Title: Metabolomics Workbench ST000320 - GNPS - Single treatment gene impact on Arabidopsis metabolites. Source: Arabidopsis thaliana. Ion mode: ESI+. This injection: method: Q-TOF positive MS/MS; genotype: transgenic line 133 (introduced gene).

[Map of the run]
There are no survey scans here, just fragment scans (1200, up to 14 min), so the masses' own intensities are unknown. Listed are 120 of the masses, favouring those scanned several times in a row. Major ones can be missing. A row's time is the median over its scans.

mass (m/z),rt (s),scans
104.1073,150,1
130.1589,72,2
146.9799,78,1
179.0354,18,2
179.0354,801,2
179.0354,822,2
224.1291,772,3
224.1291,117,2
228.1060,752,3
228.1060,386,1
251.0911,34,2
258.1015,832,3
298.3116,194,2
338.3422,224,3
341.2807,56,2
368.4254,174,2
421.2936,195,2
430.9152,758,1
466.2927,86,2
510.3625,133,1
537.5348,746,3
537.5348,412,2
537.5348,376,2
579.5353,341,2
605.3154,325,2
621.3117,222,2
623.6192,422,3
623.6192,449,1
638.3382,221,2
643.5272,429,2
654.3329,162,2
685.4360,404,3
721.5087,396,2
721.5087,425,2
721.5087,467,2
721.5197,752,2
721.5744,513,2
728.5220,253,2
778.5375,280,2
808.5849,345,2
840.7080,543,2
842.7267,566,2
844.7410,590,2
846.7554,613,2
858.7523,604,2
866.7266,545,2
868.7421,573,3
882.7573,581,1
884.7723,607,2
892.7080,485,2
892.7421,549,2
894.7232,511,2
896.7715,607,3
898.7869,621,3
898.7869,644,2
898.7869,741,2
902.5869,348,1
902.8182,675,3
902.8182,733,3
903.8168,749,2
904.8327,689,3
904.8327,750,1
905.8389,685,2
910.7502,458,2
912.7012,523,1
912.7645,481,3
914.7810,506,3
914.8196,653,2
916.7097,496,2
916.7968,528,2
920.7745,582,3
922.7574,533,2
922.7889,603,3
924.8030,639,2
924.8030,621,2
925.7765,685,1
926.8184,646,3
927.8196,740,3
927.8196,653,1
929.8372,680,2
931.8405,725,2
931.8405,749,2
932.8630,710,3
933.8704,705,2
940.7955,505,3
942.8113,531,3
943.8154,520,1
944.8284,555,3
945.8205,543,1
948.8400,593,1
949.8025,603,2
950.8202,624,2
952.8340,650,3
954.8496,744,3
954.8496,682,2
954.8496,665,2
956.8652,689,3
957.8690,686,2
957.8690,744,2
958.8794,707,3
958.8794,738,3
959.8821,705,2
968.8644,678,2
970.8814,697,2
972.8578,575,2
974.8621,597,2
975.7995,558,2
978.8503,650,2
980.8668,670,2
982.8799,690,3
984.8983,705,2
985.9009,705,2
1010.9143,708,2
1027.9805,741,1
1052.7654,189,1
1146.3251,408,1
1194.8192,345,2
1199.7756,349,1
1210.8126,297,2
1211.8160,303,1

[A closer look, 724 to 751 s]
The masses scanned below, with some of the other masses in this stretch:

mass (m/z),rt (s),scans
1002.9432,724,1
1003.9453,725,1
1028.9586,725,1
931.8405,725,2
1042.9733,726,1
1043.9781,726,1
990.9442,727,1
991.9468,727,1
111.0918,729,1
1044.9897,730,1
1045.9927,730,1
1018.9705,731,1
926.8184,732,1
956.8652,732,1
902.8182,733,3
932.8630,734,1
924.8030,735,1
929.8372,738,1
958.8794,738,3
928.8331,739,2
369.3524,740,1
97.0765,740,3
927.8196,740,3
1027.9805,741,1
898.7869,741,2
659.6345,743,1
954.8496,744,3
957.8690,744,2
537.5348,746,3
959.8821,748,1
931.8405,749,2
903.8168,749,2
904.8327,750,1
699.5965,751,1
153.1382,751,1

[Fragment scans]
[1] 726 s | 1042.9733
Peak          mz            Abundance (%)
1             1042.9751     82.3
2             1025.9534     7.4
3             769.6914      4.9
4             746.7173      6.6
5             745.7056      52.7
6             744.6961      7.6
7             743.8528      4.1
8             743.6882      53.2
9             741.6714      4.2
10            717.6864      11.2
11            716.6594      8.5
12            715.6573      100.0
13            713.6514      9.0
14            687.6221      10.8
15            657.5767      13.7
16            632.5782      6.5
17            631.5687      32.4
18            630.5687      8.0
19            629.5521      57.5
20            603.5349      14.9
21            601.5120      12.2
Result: Tentative composition C67H128NO6+.
Peak formulas, by exact mass:
603.5349 C39H71O4+
632.5782 C37H78NO6+
715.6573 C47H87O4+
741.6714 C49H89O4+
743.6882 C49H91O4+
745.7056 C49H93O4+
1042.9751 C67H128NO6+ (precursor)

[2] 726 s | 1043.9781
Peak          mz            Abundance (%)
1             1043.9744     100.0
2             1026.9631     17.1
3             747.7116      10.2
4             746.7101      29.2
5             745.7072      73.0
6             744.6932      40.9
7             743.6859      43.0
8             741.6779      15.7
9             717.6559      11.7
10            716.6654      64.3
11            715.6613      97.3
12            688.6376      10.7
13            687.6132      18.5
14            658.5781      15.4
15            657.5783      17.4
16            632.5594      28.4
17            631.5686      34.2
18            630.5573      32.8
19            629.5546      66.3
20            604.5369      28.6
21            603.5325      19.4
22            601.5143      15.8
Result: The ion is C67H128NO6+. Likely class: Glycerolipids. What was isolated is the M+1 isotope of that ion.

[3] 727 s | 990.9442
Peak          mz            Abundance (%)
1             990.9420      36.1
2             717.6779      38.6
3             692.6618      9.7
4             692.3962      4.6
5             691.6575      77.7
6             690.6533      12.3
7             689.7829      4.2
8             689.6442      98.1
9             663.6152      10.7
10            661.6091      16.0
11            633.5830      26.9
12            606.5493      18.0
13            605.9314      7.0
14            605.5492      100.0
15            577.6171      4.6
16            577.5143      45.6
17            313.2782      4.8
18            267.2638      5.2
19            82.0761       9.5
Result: triacylglycerol; TG 60:1; C63H120O6; [M+NH4]+. Sum composition; the individual chains are not resolved.
Peak formulas, by exact mass:
605.5492 C39H73O4+
633.5830 C41H77O4+
661.6091 C43H81O4+
689.6442 C45H85O4+
691.6575 C45H87O4+
990.9420 C63H124NO6+ (precursor)

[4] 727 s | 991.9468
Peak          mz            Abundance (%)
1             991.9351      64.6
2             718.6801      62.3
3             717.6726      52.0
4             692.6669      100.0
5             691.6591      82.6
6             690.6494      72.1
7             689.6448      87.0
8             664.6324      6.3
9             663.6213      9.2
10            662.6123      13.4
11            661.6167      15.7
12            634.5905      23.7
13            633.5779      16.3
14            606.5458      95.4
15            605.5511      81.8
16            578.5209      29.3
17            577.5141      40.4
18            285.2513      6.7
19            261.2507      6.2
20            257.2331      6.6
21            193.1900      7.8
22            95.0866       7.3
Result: The ion is C63H124NO6+. Likely class: Glycerolipids. What was isolated is the M+1 isotope of that ion.

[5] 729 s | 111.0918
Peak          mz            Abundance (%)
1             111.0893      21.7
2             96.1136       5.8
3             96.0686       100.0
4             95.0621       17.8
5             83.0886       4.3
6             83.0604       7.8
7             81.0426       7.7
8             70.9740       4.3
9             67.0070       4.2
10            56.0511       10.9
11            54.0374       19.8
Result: The ion is C6H11N2+. Likely class: Azoles.
Peak formulas, by exact mass:
83.0604 C4H7N2+

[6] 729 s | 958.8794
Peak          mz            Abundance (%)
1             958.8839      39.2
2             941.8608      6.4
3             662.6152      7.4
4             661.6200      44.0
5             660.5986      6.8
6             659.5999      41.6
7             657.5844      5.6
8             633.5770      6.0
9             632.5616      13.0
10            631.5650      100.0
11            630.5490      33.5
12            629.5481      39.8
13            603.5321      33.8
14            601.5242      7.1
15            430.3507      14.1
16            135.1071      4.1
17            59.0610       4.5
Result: Level 3: TG 58:3 | C61H112O6 | [M+NH4]+.
Peak formulas, by exact mass:
430.3507 C24H48NO5+
603.5321 C39H71O4+
629.5481 C41H73O4+
631.5650 C41H75O4+
632.5616 C40H74NO4+
958.8839 C61H116NO6+ (precursor)

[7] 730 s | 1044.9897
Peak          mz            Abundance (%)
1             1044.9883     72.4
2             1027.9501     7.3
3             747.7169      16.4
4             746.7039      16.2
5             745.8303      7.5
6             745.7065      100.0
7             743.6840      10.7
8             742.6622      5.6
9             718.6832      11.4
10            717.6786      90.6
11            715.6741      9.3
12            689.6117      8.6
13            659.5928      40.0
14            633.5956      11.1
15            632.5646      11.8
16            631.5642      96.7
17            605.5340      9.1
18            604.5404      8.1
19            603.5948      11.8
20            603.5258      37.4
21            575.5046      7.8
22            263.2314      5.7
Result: Tentative composition C67H130NO6+.
Peak formulas, by exact mass:
575.5046 C37H67O4+
631.5642 C41H75O4+
659.5928 C43H79O4+
745.7065 C49H93O4+
746.7039 C48H92NO4+
1044.9883 C67H130NO6+ (precursor)

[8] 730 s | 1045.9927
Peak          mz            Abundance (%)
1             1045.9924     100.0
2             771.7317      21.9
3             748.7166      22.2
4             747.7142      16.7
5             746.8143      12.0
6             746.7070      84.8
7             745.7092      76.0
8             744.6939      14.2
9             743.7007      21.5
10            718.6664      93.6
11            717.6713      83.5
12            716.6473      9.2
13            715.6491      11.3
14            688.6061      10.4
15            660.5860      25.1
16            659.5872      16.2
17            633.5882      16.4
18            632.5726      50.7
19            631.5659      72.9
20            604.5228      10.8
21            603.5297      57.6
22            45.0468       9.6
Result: The ion is C67H130NO6+. Likely class: Glycerolipids. What was isolated is the M+1 isotope of that ion.

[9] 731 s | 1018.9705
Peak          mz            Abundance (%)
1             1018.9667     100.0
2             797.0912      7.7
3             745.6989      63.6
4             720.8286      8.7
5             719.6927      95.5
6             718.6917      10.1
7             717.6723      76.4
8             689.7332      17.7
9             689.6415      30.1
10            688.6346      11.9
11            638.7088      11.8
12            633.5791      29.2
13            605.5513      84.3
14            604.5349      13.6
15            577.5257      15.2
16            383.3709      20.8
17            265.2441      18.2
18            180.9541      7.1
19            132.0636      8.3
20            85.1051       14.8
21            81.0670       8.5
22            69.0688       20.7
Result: Lipid: TG 62:1 (C65H124O6, [M+NH4]+).
Peak formulas, by exact mass:
69.0688 C5H9+
605.5513 C39H73O4+
633.5791 C41H77O4+
688.6346 C45H84O4+•
689.6415 C45H85O4+
717.6723 C47H89O4+
719.6927 C47H91O4+
1018.9667 C65H128NO6+ (precursor)

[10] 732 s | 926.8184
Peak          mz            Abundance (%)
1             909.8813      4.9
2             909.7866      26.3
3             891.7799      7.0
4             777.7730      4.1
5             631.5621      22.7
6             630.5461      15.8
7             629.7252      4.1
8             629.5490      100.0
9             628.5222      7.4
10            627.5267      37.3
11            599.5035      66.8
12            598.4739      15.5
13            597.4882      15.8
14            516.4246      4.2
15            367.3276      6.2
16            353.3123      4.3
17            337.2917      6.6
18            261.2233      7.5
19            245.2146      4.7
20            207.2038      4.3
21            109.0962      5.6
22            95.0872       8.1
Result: Level 3: TG 56:5 | C59H104O6 | [M+NH4]+.
Peak formulas, by exact mass:
516.4246 C29H58NO6+
597.4882 C39H65O4+
599.5035 C39H67O4+
629.5490 C41H73O4+
630.5461 C40H72NO4+
631.5621 C41H75O4+
891.7799 C59H103O5+
909.7866 C59H105O6+

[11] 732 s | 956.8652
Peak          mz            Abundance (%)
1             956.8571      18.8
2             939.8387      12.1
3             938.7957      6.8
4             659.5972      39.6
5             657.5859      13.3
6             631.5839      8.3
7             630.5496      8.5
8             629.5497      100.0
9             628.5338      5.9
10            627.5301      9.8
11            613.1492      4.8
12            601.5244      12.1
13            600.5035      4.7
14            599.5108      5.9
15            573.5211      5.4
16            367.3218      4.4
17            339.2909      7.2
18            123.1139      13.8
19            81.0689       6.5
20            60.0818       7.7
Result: [M+NH4]+ of TG 58:4, C61H110O6 (rule-based lipid annotation).
Peak formulas, by exact mass:
81.0689 C6H9+
573.5211 C38H69O3+
629.5497 C41H73O4+
631.5839 C38H79O6+
659.5972 C43H79O4+
939.8387 C61H111O6+
956.8571 C61H114NO6+ (precursor)

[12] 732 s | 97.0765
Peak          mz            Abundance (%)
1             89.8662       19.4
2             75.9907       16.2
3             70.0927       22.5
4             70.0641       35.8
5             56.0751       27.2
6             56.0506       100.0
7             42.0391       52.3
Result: The ion is C5H9N2+. This scan alone may not settle the call.

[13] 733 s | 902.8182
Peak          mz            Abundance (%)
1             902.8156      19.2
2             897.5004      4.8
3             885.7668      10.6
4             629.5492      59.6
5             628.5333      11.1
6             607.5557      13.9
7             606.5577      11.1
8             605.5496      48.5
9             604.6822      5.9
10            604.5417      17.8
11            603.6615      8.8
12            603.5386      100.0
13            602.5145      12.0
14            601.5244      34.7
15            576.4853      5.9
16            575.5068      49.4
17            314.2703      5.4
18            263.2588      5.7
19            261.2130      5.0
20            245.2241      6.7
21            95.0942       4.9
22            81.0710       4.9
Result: The ion is C57H108NO6+.

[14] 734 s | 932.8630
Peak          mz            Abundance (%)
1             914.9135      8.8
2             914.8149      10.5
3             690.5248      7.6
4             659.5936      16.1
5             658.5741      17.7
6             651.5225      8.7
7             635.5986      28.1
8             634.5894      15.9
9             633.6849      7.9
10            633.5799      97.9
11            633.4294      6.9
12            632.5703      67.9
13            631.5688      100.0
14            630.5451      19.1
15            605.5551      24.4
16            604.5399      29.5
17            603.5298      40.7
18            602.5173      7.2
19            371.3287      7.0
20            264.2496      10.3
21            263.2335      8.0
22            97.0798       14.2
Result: Level 3: TG 56:2 | C59H110O6 | [M+NH4]+. Only the total of carbons and double bonds is known.
Peak formulas, by exact mass:
371.3287 C26H43O+
604.5399 C39H72O4+•
632.5703 C41H76O4+•
633.5799 C41H77O4+
635.5986 C41H79O4+
659.5936 C43H79O4+

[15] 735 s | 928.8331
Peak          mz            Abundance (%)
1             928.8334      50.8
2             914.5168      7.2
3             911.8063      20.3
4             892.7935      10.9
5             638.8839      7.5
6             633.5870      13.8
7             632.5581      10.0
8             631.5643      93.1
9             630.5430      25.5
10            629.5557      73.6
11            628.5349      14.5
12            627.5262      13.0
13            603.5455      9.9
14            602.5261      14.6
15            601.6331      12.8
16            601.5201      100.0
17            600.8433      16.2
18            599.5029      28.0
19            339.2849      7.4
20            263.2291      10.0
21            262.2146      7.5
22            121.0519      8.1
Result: The ion is C59H110NO6+. Likely class: Glycerolipids.
Peak formulas, by exact mass:
599.5029 C39H67O4+
601.5201 C39H69O4+
630.5430 C40H72NO4+
631.5643 C41H75O4+
632.5581 C40H74NO4+
911.8063 C59H107O6+
928.8334 C59H110NO6+ (precursor)

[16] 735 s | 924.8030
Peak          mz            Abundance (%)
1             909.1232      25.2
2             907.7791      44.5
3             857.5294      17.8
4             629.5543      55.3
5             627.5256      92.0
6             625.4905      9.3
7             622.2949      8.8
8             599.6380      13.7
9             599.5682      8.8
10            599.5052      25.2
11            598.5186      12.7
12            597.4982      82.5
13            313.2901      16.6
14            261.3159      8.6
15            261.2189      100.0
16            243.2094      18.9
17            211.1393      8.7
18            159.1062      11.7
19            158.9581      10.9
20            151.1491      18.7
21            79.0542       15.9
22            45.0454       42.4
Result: The ion is C59H106NO6+.

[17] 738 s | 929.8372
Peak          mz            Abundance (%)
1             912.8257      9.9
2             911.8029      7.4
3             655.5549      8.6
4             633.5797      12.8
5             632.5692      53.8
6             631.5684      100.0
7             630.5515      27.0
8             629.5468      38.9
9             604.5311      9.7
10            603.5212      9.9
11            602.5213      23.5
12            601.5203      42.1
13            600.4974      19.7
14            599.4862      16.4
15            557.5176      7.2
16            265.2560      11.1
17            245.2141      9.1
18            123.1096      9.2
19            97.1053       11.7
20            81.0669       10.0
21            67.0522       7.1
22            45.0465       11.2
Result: The ion is C59H110NO6+. What was isolated is the M+1 isotope of that ion.

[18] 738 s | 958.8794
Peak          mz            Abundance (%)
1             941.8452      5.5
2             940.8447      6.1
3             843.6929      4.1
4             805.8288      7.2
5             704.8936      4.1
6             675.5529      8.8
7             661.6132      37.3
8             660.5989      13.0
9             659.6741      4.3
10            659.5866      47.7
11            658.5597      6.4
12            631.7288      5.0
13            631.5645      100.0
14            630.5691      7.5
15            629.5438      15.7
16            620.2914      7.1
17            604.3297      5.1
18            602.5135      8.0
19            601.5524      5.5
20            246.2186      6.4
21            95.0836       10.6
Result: C61H116NO6+; most likely C61H112O6 as [M+NH4]+. No structure assigned. Likely class: Glycerolipids.
Peak formulas, by exact mass:
601.5524 C40H73O3+
602.5135 C38H68NO4+
631.5645 C41H75O4+
661.6132 C43H81O4+
675.5529 C42H75O6+

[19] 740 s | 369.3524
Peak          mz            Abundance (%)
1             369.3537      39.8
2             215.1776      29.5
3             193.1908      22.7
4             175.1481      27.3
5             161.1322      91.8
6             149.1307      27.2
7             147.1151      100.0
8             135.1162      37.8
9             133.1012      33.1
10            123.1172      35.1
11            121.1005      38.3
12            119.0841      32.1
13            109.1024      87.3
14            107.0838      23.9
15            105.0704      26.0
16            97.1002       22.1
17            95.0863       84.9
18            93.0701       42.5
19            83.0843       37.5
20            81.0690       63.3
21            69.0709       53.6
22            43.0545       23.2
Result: Small ions: 161.1322 C12H17+, 135.1162 C10H15+, 133.1012 C10H13+, 123.1172 C9H15+, 121.1005 C9H13+, 93.0701 C7H9+, 81.0690 C6H9+, 43.0545 C3H7+. Formula: undetermined. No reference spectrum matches.

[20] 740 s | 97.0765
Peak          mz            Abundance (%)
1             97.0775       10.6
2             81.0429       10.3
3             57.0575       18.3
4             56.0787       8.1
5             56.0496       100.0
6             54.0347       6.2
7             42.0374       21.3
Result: The ion is C5H9N2+. Likely class: Azoles. This scan alone may not settle the call.
Peak formulas, by exact mass:
54.0347 C3H4N+
56.0496 C3H6N+

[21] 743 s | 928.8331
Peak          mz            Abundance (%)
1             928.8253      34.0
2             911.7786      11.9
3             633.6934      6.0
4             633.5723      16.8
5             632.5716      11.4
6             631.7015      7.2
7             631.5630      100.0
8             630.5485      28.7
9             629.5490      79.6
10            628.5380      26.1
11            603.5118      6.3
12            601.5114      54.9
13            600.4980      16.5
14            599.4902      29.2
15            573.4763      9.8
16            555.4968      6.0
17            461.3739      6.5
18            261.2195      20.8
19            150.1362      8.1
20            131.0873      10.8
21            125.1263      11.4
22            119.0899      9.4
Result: The ion is C59H110NO6+. Likely class: Glycerolipids.
Peak formulas, by exact mass:
555.4968 C34H67O5+
599.4902 C38H65NO4+•
600.4980 C38H66NO4+
629.5490 C41H73O4+
631.5630 C41H75O4+
632.5716 C41H76O4+•
928.8253 C59H110NO6+ (precursor)

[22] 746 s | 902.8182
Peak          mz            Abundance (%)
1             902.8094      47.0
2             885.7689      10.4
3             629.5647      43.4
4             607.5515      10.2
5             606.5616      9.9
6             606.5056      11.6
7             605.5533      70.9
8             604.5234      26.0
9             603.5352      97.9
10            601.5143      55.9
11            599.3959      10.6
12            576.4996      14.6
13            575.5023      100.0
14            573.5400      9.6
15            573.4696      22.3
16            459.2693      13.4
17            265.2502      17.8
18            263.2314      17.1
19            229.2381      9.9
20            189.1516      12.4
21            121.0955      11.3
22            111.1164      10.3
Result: triacylglycerol; TG 54:3; C57H104O6; [M+NH4]+.
Peak formulas, by exact mass:
111.1164 C8H15+
189.1516 C13H19N+•
575.5023 C37H67O4+
576.4996 C36H66NO4+
603.5352 C39H71O4+
606.5056 C37H68NO5+
902.8094 C57H108NO6+ (precursor)

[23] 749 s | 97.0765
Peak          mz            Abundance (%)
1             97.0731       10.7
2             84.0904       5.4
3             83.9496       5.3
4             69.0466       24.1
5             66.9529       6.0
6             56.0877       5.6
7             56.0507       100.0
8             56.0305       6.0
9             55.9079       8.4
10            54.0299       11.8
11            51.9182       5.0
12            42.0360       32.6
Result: The ion is C5H9N2+. This scan alone may not settle the call.

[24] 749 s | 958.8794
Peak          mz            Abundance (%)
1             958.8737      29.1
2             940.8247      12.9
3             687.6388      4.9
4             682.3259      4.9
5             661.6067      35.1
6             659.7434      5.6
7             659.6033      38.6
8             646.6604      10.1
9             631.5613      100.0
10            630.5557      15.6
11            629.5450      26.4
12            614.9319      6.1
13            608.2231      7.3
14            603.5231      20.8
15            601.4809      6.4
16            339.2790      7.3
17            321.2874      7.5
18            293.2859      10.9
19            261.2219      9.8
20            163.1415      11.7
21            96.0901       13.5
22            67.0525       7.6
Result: The ion is C61H116NO6+.

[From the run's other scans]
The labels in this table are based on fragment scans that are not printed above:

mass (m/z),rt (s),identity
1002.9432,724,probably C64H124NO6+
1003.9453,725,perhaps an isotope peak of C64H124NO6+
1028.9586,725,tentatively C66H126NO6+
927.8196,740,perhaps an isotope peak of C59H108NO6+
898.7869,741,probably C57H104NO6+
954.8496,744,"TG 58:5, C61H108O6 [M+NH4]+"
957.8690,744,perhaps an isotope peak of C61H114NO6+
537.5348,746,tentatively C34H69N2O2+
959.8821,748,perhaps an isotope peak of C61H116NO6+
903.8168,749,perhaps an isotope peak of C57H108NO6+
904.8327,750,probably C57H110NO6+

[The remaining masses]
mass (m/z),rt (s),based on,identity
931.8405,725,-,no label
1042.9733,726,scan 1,tentatively C67H128NO6+
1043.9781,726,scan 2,perhaps an isotope peak of C67H128NO6+
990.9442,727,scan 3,"TG 60:1, C63H120O6 [M+NH4]+"
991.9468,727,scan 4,perhaps an isotope peak of C63H124NO6+
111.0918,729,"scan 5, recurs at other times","C6H11N2+ (perhaps background, or a peak's tail)"
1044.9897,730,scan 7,tentatively C67H130NO6+
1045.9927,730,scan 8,perhaps an isotope peak of C67H130NO6+
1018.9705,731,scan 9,"TG 62:1, C65H124O6 [M+NH4]+"
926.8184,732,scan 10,"TG 56:5, C59H104O6 [M+NH4]+"
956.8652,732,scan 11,"TG 58:4, C61H110O6 [M+NH4]+"
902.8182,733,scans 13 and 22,"TG 54:3, C57H104O6 [M+NH4]+"
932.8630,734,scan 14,"TG 56:2, C59H110O6 [M+NH4]+"
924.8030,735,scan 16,probably C59H106NO6+
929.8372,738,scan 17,perhaps an isotope peak of C59H110NO6+
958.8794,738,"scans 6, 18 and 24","TG 58:3, C61H112O6 [M+NH4]+"
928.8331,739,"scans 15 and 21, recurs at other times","C59H110NO6+ (perhaps background, or a peak's tail)"
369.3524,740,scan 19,no label
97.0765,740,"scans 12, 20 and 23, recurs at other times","probably C5H9N2+ (perhaps background, or a peak's tail)"
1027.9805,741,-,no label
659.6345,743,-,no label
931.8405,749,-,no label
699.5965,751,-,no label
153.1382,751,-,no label